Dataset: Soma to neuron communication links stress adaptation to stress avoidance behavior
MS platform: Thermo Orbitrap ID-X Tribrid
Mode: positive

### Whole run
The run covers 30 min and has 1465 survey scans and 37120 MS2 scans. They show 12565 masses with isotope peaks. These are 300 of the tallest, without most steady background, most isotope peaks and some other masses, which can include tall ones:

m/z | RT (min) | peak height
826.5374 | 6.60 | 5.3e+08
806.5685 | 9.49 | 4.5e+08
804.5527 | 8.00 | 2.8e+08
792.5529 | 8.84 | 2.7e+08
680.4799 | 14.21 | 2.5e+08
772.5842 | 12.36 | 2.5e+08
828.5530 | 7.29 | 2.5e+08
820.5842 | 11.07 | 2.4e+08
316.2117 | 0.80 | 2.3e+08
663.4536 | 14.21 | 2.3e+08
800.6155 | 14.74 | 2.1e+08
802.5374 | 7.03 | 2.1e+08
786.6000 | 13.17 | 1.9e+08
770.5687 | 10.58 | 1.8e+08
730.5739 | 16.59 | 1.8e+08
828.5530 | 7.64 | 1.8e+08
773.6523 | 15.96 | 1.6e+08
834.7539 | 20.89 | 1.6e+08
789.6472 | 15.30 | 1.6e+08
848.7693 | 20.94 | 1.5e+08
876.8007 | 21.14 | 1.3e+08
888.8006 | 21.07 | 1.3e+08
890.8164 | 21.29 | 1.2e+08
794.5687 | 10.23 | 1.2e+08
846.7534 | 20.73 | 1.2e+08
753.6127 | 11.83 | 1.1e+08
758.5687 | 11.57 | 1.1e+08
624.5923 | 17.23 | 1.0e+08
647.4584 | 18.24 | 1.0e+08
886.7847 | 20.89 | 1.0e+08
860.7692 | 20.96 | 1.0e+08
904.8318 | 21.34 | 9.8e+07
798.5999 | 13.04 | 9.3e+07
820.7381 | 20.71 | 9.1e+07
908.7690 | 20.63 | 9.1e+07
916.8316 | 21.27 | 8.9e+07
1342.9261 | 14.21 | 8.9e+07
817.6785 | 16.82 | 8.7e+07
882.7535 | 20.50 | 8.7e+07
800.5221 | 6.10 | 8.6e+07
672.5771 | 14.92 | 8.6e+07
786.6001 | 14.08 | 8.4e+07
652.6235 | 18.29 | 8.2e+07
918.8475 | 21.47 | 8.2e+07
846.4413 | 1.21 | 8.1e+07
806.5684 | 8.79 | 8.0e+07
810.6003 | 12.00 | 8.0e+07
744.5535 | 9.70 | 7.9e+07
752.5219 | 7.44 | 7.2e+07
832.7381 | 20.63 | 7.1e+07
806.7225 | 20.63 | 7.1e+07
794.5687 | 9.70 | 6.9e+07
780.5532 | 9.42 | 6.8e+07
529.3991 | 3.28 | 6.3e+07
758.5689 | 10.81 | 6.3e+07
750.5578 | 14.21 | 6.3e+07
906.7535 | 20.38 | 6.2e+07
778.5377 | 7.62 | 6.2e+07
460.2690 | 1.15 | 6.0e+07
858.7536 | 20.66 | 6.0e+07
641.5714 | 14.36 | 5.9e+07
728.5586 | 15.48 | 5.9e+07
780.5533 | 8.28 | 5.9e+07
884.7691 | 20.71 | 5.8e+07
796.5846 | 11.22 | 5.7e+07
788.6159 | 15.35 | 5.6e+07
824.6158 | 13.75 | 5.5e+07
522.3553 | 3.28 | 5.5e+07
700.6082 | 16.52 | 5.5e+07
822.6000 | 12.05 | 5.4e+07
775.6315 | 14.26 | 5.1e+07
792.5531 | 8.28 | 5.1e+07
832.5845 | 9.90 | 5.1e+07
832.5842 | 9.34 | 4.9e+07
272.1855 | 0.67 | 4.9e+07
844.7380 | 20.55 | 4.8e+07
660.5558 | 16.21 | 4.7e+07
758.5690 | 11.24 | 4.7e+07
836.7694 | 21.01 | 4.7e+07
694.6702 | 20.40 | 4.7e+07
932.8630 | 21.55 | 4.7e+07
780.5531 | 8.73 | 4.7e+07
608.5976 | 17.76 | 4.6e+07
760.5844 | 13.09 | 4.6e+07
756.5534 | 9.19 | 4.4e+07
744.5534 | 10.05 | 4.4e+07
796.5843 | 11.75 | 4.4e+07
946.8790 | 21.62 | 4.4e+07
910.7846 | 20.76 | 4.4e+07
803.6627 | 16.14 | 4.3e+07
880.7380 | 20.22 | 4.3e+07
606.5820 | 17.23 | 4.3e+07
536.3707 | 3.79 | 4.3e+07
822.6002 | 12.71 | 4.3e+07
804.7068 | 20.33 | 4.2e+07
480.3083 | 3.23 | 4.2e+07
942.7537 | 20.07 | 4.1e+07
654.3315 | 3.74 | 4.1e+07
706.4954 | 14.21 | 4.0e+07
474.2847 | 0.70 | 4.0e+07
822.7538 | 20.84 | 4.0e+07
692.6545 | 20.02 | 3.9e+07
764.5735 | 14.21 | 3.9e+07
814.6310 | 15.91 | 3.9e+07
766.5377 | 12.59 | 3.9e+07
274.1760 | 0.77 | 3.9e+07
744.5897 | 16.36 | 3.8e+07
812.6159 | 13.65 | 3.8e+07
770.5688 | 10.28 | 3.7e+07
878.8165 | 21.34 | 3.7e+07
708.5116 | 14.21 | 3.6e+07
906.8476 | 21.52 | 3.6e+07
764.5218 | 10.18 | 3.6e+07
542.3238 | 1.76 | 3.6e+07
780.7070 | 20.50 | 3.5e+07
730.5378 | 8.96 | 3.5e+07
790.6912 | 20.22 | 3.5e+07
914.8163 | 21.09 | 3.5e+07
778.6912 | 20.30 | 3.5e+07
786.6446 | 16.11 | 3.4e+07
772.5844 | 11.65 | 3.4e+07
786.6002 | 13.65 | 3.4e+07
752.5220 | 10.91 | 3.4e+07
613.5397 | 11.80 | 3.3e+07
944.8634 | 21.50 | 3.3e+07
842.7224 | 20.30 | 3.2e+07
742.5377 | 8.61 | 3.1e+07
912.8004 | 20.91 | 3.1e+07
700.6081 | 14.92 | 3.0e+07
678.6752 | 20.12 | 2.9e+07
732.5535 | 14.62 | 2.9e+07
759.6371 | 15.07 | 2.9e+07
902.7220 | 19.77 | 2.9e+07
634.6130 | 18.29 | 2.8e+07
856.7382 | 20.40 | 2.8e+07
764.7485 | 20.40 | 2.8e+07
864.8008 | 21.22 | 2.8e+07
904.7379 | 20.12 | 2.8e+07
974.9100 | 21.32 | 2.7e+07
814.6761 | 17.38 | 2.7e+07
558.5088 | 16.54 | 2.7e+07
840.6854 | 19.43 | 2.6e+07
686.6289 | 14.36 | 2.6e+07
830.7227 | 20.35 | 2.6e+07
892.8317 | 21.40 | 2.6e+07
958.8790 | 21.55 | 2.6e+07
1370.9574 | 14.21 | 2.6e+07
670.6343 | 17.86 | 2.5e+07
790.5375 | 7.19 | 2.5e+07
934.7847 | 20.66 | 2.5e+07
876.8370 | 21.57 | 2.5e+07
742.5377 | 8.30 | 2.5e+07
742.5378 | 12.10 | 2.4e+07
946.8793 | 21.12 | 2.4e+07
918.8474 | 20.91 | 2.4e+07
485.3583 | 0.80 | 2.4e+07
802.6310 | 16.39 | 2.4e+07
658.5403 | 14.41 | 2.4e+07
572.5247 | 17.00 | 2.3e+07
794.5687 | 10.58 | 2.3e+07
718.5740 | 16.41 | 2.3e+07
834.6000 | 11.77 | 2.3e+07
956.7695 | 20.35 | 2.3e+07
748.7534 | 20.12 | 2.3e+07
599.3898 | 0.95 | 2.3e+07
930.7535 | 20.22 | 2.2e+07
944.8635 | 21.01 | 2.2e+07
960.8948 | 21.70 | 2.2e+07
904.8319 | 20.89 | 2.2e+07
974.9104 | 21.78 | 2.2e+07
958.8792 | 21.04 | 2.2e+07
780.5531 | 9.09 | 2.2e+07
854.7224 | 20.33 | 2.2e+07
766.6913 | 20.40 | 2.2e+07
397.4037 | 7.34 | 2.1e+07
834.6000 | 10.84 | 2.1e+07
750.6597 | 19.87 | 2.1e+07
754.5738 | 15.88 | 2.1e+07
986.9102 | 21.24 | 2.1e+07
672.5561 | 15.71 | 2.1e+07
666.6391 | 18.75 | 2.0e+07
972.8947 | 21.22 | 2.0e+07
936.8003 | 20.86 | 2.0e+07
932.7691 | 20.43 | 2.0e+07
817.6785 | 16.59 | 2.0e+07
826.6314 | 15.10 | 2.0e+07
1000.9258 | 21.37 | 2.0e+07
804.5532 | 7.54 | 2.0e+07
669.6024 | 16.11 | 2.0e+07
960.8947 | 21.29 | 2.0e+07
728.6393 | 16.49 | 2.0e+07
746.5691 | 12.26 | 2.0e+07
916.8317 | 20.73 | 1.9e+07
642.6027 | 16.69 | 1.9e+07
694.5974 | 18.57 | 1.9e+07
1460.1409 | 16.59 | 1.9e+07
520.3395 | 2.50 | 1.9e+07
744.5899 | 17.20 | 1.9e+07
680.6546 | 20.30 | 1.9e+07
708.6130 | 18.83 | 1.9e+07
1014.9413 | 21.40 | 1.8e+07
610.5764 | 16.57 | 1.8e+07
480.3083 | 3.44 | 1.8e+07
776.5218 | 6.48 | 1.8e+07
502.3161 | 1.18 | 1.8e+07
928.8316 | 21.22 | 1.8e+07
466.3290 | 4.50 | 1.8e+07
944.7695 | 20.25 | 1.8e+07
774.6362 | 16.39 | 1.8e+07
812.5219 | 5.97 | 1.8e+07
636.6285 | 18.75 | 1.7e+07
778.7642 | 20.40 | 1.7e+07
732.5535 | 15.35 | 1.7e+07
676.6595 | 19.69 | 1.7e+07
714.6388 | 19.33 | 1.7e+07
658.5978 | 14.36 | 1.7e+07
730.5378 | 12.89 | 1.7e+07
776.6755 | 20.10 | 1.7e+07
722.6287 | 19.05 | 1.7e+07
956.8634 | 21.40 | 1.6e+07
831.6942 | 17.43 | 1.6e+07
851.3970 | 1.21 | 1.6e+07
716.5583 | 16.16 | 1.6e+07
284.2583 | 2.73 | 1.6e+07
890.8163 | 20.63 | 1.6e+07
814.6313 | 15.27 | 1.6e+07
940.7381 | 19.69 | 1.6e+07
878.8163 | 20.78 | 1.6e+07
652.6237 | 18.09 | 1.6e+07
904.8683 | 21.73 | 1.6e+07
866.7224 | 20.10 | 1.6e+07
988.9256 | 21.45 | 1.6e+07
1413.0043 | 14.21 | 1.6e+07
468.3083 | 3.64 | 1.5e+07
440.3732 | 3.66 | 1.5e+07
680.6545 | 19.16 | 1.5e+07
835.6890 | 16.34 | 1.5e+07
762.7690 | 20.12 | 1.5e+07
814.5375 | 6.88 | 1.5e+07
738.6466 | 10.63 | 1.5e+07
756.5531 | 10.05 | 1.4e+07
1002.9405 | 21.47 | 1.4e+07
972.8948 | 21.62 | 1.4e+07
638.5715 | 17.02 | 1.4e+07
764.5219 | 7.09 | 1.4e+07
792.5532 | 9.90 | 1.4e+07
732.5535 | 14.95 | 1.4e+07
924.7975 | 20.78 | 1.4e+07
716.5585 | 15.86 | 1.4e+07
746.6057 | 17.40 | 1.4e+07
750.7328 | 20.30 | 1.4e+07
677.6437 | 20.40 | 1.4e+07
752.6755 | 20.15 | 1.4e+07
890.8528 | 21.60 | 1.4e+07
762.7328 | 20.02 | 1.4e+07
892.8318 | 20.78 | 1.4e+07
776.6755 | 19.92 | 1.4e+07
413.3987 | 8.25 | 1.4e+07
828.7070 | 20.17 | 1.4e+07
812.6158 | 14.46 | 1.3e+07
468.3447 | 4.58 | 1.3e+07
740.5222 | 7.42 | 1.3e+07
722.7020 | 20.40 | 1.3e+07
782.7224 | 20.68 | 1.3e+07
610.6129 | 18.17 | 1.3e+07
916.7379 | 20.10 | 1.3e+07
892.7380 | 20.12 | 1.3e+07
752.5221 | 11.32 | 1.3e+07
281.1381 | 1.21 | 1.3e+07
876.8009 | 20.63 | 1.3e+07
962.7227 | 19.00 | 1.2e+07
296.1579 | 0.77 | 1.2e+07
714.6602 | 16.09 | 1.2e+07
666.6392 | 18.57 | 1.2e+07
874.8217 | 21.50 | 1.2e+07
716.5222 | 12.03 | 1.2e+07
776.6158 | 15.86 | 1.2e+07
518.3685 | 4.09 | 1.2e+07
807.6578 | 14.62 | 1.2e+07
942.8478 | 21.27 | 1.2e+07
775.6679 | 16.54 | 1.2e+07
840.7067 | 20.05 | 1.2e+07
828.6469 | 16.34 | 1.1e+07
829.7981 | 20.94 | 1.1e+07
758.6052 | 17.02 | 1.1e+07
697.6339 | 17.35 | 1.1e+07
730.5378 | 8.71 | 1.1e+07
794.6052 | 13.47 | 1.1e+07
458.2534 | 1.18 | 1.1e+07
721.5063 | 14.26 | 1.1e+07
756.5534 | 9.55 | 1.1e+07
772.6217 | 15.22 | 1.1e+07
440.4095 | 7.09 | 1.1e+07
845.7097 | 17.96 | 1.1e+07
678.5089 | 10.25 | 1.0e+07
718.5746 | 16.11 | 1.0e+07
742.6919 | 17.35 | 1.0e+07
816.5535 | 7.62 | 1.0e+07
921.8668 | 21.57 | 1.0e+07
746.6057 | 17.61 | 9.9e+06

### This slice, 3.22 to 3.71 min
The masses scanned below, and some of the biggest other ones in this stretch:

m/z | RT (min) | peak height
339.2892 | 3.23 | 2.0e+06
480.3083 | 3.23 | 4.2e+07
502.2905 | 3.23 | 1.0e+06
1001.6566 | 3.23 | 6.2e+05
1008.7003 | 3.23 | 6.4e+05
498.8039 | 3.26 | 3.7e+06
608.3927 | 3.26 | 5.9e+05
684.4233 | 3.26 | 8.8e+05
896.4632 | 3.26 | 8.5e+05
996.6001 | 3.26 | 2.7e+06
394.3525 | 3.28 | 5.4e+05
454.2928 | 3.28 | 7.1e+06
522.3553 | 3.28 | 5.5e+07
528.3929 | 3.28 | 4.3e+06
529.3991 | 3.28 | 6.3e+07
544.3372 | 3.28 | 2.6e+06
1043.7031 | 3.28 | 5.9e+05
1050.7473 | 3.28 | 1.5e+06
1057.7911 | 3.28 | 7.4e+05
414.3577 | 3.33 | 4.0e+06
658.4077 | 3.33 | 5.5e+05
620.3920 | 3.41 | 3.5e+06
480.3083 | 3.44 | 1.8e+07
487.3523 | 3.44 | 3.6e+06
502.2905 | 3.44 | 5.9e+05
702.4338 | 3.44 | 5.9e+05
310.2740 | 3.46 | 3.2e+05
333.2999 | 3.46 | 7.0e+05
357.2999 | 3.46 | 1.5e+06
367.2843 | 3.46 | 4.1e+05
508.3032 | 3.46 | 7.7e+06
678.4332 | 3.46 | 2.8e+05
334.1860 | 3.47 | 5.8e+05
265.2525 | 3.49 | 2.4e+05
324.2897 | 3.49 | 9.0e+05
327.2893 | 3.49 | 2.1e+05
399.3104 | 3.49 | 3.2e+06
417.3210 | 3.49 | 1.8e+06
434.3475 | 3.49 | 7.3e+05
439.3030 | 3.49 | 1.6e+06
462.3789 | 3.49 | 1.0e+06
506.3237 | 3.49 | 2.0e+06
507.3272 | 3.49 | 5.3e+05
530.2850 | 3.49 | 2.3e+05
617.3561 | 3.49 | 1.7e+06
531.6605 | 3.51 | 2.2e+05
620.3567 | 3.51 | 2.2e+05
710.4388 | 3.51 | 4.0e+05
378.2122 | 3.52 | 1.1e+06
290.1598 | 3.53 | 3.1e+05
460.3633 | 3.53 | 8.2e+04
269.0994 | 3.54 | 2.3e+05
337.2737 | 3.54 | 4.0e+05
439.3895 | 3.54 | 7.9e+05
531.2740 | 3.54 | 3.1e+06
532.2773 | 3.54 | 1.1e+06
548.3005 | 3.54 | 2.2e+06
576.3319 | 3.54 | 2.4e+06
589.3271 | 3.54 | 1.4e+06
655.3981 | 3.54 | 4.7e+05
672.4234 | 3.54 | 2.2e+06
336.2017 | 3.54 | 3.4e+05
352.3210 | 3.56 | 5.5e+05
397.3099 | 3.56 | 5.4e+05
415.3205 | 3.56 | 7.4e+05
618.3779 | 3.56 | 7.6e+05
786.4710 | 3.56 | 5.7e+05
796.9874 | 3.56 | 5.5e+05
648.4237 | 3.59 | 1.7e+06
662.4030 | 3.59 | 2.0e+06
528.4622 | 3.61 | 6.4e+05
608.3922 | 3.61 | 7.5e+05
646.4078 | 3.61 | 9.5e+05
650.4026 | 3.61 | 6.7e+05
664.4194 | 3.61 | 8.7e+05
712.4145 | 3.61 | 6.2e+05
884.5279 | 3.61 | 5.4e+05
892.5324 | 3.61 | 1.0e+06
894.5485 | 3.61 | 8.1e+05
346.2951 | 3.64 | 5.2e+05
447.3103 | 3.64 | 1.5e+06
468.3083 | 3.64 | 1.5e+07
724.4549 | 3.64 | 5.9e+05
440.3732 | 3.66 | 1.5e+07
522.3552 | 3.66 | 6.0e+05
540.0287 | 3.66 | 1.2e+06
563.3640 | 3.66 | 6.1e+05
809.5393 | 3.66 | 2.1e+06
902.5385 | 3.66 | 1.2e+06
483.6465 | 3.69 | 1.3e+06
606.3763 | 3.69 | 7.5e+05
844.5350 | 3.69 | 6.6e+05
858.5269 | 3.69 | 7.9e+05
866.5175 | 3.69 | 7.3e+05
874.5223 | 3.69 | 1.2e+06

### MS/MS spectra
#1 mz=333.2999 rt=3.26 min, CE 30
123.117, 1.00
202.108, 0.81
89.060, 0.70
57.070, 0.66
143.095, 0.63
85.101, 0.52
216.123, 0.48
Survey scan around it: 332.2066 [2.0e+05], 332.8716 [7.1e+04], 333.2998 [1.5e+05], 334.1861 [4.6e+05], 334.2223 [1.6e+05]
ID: Assigned product ions: 123.117 C9H15+, 57.070 C4H9+. C19H41O4+; most likely C19H40O4 as [M+H]+. No structure assigned.

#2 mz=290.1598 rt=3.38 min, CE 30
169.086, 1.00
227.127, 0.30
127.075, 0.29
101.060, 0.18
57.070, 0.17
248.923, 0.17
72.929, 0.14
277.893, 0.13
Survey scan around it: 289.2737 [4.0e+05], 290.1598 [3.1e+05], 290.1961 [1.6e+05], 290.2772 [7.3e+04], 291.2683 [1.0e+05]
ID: Peaks explained: 227.127 C12H19O4+, 169.086 C9H13O3+, 127.075 C7H11O2+, 101.060 C5H9O2+. Ion formula C13H24NO6+; adduct and structure open.

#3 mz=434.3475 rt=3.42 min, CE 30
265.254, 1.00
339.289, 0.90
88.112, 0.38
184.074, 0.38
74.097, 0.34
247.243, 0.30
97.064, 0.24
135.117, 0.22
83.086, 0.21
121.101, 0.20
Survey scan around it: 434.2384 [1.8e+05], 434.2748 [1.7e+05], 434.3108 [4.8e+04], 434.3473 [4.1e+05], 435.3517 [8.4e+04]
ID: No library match. No confident formula. By mass alone: 121.101 C9H13+, 97.064 C6H9O+, 88.112 C5H14N+, 83.086 C6H11+, 74.097 C4H12N+. The spectrum may be mixed.

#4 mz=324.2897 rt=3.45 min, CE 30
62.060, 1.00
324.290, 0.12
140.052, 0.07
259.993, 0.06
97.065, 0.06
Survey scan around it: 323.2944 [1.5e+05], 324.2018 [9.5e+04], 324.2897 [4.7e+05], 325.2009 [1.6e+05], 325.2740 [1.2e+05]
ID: Fragment formulas: 97.065 C6H9O+, 62.060 C2H8NO+. Likely the lipid NAE 18:2 (C20H37NO2, [M+H]+).

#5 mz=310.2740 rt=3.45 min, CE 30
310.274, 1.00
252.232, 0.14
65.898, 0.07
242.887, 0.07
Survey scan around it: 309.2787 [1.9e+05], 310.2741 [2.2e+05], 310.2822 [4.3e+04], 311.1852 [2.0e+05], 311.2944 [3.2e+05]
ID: Ion formula C19H36NO2+; adduct and structure open.

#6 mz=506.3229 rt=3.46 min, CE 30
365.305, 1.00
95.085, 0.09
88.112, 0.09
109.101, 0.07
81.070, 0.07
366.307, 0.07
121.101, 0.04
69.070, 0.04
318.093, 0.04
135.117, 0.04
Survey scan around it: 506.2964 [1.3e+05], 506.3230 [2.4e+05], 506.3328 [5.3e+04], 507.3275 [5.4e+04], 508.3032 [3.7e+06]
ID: Assigned ions: 365.305 C23H41O3+, 109.101 C8H13+, 95.085 C7H11+, 88.112 C5H14N+. Ion formula C25H49NO7P+; adduct and structure open.

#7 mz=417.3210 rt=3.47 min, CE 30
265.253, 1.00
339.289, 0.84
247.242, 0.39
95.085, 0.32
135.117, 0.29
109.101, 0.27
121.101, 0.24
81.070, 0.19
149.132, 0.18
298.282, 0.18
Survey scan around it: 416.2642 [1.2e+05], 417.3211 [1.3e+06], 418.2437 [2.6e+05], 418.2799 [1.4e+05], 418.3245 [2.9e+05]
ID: C23H45O6+; most likely C23H44O6 as [M+H]+. No structure assigned.

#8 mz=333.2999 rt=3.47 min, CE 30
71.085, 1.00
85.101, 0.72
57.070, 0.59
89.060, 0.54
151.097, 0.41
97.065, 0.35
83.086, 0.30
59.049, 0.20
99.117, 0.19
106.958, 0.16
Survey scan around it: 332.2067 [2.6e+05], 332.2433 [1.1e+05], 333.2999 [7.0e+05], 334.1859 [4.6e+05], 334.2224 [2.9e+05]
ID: Assigned ions: 151.097 C6H15O4+, 85.101 C6H13+, 71.085 C5H11+, 57.070 C4H9+. [M+H]+ of C19H40O4; a weak lead is 2-[2-(2-tridecoxyethoxy)ethoxy]ethanol, CCCCCCCCCCCCCOCCOCCOCCO or something close to it.

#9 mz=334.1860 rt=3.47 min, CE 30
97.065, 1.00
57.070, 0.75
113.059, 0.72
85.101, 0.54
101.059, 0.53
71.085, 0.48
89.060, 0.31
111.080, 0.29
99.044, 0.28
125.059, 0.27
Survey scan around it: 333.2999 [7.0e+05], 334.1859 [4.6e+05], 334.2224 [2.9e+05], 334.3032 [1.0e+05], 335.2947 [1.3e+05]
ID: Peaks explained: 113.059 C6H9O2+, 101.059 C5H9O2+, 97.065 C6H9O+, 85.101 C6H13+, 71.085 C5H11+, 57.070 C4H9+. C15H28NO7+; most likely C15H24O7 as [M+NH4]+. No structure assigned. The spectrum may be mixed.
Ranked candidates for C15H24O7 [M+NH4]+: COC1CC2(OC)C3CC4(OC)OC2(C(C)O1)C(C)(O3)C4O: 0.07 | CCC(=O)OC1C(C2COC(C)(C)O2)OC2OC(C)(C)OC21: 0.03 | not listed: 0.90

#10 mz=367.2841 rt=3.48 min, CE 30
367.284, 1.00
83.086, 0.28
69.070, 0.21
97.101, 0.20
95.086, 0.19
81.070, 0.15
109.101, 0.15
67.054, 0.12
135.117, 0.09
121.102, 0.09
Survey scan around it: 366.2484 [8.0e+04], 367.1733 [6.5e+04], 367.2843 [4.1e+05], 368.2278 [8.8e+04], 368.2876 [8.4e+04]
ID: Fragments: 83.086 C6H11+, 69.070 C5H9+. Ion formula C22H39O4+; adduct and structure open.

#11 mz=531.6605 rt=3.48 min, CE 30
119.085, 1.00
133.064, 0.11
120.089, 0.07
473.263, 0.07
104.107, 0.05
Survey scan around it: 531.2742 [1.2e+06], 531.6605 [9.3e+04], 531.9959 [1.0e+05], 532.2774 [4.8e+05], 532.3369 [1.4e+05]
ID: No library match. No confident formula. By mass alone: 119.085 C9H11+, 104.107 C5H14NO+. The spectrum may be mixed.

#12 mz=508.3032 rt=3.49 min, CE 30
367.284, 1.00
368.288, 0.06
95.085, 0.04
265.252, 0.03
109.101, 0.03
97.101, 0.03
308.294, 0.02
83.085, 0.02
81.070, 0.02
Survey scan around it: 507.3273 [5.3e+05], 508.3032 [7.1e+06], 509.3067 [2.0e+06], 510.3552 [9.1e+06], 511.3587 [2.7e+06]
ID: Ion formula C24H47NO8P+; adduct and structure open. Class: Glycerophospholipids.

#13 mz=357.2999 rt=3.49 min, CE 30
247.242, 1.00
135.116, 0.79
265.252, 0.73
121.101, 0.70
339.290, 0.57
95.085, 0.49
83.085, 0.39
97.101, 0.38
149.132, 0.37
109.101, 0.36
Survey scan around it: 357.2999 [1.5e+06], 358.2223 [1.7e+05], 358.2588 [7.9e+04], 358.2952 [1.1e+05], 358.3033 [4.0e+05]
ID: Fragment formulas: 247.242 C18H31+, 135.116 C10H15+. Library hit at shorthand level: MG 18:1 | C21H40O4 | [M+H]+.

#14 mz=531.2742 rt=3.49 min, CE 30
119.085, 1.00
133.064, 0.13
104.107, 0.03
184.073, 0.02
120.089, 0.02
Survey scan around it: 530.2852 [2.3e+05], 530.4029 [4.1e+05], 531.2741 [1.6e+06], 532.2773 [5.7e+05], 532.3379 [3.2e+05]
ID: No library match. Formula candidates: C33H39O6+ 0.83. The first would be C33H38O6 as [M+H]+. If C33H39O6+: fragments: 133.064 C9H9O+, 119.085 C9H11+.

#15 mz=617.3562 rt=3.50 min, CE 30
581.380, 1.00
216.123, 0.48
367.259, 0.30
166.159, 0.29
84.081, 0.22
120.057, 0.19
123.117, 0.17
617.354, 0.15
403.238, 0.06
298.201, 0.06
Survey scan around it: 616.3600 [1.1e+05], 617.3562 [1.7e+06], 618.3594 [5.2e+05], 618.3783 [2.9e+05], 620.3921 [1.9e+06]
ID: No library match. No confident formula. Mass differences fit HCl to 581.380. By mass alone: 166.159 C11H20N+, 123.117 C9H15+, 84.081 C5H10N+.

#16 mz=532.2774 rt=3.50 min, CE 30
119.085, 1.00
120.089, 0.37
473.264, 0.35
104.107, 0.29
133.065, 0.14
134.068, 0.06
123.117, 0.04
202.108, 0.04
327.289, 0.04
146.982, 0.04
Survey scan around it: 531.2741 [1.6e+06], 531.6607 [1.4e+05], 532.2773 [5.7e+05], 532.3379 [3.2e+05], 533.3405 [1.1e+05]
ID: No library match. No confident formula. By mass alone: 119.085 C9H11+, 104.107 C5H14NO+. The spectrum may be mixed.

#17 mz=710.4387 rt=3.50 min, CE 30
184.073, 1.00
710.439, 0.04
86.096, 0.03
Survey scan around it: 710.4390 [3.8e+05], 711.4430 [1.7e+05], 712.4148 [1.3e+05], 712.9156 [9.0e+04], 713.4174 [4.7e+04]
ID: Tentatively the lipid PS O-32:6 (C38H64NO9P, [M+H]+). This scan alone may not settle the call.

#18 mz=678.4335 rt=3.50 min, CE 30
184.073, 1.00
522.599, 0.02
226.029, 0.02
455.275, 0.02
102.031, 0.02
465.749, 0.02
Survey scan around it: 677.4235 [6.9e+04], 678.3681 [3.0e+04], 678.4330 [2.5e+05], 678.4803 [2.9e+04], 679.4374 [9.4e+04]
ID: Best ion formula, uncertain: C34H65NO10P+.

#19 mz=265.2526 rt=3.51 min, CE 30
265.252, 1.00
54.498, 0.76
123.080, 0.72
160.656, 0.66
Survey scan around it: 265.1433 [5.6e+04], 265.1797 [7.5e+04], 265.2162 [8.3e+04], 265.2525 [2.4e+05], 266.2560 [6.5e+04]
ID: Elutes with scan 13, whose fragments include this mass, so it may be a piece broken off in the ion source. Going by this scan only: Ion formula C18H33O+; adduct and structure open. This scan alone may not settle the call.

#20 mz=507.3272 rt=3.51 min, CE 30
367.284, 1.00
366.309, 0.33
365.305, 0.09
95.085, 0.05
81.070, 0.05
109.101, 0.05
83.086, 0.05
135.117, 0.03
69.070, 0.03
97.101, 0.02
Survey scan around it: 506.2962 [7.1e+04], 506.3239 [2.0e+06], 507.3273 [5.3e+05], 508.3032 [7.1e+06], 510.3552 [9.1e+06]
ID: Ion formula C25H49NO7P+; adduct and structure open. What was isolated is the M+1 isotope of that ion.

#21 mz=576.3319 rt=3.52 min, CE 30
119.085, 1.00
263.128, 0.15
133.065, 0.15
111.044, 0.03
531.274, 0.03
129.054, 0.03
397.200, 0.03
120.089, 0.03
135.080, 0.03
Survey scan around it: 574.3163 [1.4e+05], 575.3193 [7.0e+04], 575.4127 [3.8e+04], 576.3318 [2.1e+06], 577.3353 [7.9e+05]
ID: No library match. Formula candidates: C35H46NO6+ 0.88. If C35H46NO6+: assigned product ions: 263.128 C15H19O4+, 133.065 C9H9O+, 119.085 C9H11+.

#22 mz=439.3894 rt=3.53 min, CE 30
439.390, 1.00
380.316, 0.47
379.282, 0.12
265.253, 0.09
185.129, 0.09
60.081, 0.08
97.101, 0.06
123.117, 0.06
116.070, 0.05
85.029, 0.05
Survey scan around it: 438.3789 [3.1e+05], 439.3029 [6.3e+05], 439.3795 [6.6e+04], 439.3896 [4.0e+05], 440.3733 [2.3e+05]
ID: Fragments: 380.316 C23H42NO3+, 185.129 C9H17N2O2+, 97.101 C7H13+, 60.081 C3H10N+. Ion formula C26H51N2O3+; adduct and structure open.

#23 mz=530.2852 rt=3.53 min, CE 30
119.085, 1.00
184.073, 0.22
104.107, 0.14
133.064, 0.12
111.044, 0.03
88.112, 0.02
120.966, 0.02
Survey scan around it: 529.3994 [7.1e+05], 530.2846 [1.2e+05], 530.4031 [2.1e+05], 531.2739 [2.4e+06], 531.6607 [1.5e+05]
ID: Likely the lipid PE 19:1 (C24H46NO8P, [M+Na]+). This ion alone may not settle the call. The spectrum may be mixed.

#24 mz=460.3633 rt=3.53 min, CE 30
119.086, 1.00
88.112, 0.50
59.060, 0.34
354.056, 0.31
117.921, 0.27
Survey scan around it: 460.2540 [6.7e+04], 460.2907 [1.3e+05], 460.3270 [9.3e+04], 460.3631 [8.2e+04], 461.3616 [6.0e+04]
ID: Best ion formula, uncertain: C25H50NO6+. This spectrum alone may not be enough to confirm it. The spectrum may be mixed.

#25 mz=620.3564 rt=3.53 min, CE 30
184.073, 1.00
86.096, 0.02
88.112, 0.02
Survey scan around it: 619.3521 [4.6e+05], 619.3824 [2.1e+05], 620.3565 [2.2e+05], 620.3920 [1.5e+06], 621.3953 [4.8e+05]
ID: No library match. Formula candidates: C30H55NO10P+ 0.38. The spectrum may be mixed.

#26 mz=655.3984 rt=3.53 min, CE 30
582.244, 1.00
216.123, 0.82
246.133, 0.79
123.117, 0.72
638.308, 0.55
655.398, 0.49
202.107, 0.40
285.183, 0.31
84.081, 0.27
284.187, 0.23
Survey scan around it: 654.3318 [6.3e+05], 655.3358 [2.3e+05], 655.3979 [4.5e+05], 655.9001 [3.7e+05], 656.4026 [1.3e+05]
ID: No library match. No confident formula. By mass alone: 123.117 C9H15+, 84.081 C5H10N+. The spectrum may be mixed.

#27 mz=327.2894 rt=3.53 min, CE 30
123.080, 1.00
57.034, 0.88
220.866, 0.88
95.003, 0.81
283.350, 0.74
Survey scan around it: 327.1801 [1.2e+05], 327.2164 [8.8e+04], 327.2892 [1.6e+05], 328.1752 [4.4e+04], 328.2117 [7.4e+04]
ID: Fragment formulas: 123.080 C8H11O+, 57.034 C3H5O+. Best ion formula, uncertain: C20H39O3+. Possibly formed in the source. Some main peaks are unassigned, so the spectrum may be mixed. The spectrum may be mixed.

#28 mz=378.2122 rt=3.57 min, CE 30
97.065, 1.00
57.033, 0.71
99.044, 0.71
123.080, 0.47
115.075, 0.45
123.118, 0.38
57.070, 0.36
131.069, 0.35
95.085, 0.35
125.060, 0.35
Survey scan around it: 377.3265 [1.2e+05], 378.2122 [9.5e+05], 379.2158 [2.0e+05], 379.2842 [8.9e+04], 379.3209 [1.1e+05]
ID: C17H32NO8+; most likely C17H28O8 as [M+NH4]+. No structure assigned. This scan alone may not settle the call.
Ranked candidates for C17H28O8 [M+NH4]+: C(OCC(COCC1CO1)(COCC1CO1)COCC1CO1)C1CO1: 0.34 | CCC(=O)OCC(COC(=O)CC)(COC(=O)CC)COC(=O)CC: 0.05 | not listed: 0.61

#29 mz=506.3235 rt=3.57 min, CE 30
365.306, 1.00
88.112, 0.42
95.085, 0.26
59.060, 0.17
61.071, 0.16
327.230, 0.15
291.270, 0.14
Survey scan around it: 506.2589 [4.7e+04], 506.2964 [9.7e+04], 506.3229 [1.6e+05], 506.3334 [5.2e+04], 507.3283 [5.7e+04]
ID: Ion formula C25H49NO7P+; adduct and structure open. This scan alone may not settle the call. The spectrum may be mixed.

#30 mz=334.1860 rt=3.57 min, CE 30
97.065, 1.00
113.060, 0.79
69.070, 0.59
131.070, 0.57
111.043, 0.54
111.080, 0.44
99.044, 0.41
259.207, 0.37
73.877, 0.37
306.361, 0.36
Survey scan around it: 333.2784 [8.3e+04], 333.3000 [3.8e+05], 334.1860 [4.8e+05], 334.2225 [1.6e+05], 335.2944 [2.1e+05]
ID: C15H28NO7+; most likely C15H24O7 as [M+NH4]+. No structure assigned. This scan alone may not settle the call.

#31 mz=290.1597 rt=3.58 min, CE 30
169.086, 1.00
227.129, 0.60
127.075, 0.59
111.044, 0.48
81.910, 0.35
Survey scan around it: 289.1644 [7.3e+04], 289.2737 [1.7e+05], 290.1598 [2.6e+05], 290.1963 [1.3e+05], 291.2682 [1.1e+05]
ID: Fragment formulas: 169.086 C9H13O3+, 127.075 C7H11O2+, 111.044 C6H7O2+. Best ion formula, uncertain: C13H24NO6+.

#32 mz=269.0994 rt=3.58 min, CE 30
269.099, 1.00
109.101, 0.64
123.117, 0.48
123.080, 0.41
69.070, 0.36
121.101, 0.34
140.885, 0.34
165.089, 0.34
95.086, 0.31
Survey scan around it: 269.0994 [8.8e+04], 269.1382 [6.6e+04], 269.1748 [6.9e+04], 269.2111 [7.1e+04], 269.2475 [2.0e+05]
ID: Best ion formula, uncertain: C17H17OS+. This spectrum alone may not be enough to confirm it. The spectrum may be mixed.

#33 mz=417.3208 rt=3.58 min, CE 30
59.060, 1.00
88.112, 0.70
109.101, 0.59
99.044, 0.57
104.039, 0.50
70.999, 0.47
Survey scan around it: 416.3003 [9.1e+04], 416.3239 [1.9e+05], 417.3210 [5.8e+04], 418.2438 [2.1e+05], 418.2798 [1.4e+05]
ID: Ion formula C23H45O6+; adduct and structure open. This scan alone may not settle the call. Some main peaks are unassigned, so the spectrum may be mixed. The spectrum may be mixed.

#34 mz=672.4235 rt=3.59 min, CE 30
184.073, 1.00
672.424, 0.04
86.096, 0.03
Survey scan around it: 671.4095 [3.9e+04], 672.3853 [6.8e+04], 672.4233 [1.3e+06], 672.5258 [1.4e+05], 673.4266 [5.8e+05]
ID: C35H63NO9P+; most likely C35H62NO9P as [M+H]+. No structure assigned. Class: Glycerophospholipids.

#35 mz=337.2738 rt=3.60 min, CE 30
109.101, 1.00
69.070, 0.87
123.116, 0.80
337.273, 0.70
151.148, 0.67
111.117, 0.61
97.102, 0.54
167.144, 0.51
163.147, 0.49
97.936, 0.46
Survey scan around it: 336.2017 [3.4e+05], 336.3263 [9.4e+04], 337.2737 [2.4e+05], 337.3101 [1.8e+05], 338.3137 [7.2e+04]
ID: Fragments: 109.101 C8H13+, 69.070 C5H9+. Ion formula C21H37O3+; adduct and structure open. Possibly formed in the source.

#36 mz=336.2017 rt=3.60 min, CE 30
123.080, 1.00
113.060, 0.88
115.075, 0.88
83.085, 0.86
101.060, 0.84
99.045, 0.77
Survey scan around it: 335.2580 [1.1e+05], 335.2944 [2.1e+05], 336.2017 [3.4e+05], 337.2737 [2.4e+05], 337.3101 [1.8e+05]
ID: Assigned ions: 123.080 C8H11O+, 115.075 C6H11O2+, 113.060 C6H9O2+, 83.085 C6H11+. Best ion formula, uncertain: C15H30NO7+.

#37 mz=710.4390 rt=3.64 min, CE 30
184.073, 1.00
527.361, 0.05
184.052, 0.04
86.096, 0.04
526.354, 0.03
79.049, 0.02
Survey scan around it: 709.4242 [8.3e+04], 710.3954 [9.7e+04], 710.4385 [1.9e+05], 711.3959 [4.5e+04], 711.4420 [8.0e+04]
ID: Tentatively the lipid PS O-32:6 (C38H64NO9P, [M+H]+). This scan alone may not settle the call.

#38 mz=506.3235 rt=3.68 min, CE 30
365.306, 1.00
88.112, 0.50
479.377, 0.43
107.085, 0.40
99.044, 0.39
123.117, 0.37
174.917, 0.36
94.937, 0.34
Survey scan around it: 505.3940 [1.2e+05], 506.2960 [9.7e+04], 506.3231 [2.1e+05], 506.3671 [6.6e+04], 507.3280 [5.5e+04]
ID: Peaks explained: 123.117 C9H15+, 107.085 C8H11+, 99.044 C5H7O2+, 88.112 C5H14N+. Tentatively the lipid LPE 20:2 (C25H48NO7P, [M+H]+). The spectrum may be mixed.

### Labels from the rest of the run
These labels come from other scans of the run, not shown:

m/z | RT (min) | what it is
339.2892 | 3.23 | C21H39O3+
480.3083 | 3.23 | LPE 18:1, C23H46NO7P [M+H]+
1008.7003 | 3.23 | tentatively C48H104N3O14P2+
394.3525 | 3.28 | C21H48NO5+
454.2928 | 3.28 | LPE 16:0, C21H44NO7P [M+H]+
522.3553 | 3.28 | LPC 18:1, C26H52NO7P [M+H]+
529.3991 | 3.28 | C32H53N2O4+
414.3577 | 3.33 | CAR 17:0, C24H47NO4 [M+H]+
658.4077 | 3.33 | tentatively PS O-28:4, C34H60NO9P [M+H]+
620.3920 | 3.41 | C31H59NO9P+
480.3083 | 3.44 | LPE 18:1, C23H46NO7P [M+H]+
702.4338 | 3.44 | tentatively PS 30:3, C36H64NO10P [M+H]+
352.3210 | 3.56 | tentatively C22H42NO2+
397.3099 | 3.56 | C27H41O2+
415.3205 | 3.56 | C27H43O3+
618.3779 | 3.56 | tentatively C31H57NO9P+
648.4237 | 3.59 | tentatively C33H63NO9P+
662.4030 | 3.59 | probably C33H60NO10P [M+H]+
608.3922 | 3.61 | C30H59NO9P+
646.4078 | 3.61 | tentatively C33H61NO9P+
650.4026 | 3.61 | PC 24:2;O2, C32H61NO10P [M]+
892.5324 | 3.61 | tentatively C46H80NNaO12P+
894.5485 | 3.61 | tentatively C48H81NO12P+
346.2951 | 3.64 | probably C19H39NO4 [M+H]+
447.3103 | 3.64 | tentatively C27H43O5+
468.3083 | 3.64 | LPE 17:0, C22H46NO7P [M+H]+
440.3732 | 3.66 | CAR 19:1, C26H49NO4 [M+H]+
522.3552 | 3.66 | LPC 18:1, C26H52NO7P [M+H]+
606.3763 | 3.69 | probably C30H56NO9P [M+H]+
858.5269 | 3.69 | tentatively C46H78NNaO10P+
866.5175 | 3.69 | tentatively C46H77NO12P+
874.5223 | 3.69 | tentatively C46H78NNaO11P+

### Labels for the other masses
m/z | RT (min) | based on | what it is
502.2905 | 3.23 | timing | probably [M+Na]+ of the molecule that gives 480.3083 (LPE 18:1)
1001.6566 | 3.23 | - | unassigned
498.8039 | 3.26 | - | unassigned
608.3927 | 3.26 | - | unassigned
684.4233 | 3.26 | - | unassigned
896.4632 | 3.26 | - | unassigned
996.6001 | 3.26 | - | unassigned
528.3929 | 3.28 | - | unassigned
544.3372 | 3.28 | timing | probably [M+Na]+ of the molecule that gives 522.3553 (LPC 18:1)
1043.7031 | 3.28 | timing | probably [2M+H]+ of the molecule that gives 522.3553 (LPC 18:1)
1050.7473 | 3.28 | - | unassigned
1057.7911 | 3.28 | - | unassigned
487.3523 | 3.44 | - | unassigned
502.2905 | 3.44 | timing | probably [M+Na]+ of the molecule that gives 480.3083 (LPE 18:1)
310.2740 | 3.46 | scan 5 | C19H36NO2+
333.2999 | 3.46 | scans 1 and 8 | tentatively 2-[2-(2-tridecoxyethoxy)ethoxy]ethanol or an isomer, C19H40O4 [M+H]+, usually a lab contaminant
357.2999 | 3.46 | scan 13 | putatively MG 18:1, C21H40O4 [M+H]+
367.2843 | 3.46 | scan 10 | C22H39O4+
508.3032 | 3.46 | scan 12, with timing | probably [M+H]+ of the molecule that gives 530.2850 (likely PE 19:1)
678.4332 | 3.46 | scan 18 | tentatively C34H65NO10P+
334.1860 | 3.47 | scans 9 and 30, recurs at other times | probably C15H24O7 [M+NH4]+ (the spectrum may be mixed) (perhaps background, or a peak's tail)
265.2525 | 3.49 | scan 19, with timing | C18H33O+, probably an in-source fragment of the molecule that gives 357.2999 (putatively MG 18:1)
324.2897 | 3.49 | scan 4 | likely NAE 18:2, C20H37NO2 [M+H]+
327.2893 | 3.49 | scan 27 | tentatively C20H39O3+ (the spectrum may be mixed)
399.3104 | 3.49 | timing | probably [M+H-H2O]+ of the molecule that gives 417.3210 (C23H44O6)
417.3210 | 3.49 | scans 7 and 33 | probably C23H44O6 [M+H]+
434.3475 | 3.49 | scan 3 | unassigned
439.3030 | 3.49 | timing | probably [M+Na]+ of the molecule that gives 417.3210 (C23H44O6)
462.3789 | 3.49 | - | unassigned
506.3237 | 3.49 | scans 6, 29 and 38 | tentatively LPE 20:2, C25H48NO7P [M+H]+ (the spectrum may be mixed)
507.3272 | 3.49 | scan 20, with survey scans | probably an isotope peak of 506.3237
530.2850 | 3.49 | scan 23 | likely PE 19:1, C24H46NO8P [M+Na]+ (the spectrum may be mixed)
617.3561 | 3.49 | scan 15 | unassigned
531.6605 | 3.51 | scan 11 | unassigned
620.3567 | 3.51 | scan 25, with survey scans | probably an isotope peak of 617.3561
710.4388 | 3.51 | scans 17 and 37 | tentatively PS O-32:6, C38H64NO9P [M+H]+
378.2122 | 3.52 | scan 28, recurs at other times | probably C17H28O8 [M+NH4]+ (perhaps background, or a peak's tail)
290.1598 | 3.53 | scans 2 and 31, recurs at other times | C13H24NO6+ (perhaps background, or a peak's tail)
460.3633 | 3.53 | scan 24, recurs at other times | tentatively C25H50NO6+ (the spectrum may be mixed) (perhaps background, or a peak's tail)
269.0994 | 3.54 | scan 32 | tentatively C17H17OS+ (the spectrum may be mixed)
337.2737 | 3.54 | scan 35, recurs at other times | C21H37O3+ (perhaps background, or a peak's tail)
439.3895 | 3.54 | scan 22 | C26H51N2O3+
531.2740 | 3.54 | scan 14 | unassigned
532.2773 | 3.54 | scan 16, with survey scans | probably an isotope peak of 531.2740
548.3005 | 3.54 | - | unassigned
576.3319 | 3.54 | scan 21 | unassigned
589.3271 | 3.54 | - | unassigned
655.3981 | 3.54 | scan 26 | unassigned
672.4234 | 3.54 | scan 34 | probably C35H62NO9P [M+H]+
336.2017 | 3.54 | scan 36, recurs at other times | tentatively C15H30NO7+ (perhaps background, or a peak's tail)
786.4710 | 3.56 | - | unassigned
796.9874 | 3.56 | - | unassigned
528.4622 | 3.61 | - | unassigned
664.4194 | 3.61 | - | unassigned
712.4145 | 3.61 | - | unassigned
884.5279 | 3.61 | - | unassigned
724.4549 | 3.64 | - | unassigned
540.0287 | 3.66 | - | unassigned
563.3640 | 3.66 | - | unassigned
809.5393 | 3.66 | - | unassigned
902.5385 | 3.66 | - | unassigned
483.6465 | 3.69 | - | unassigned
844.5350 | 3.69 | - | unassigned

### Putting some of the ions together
- At 3.23 min, 2 masses probably come from one molecule, LPE 18:1 (C23H46NO7P): 480.3083 [M+H]+ and 502.2905 [M+Na]+.
- At 3.28 min, 3 masses probably come from one molecule, LPC 18:1 (C26H52NO7P): 522.3553 [M+H]+, 544.3372 [M+Na]+ and 1043.7031 [2M+H]+.
- At 3.44 min, 2 masses probably come from one molecule, LPE 18:1 (C23H46NO7P): 480.3083 [M+H]+ and 502.2905 [M+Na]+.
- At 3.46 min, 2 masses probably come from one molecule, putatively MG 18:1 (C21H40O4): 357.2999 [M+H]+ and 265.2525 fragment.
- At 3.49 min, 2 masses probably come from one molecule, likely PE 19:1 (C24H46NO8P): 530.2850 [M+Na]+ and 508.3032 [M+H]+.
- At 3.49 min, 3 masses probably come from one molecule, C23H44O6: 417.3210 [M+H]+, 439.3030 [M+Na]+ and 399.3104 [M+H-H2O]+.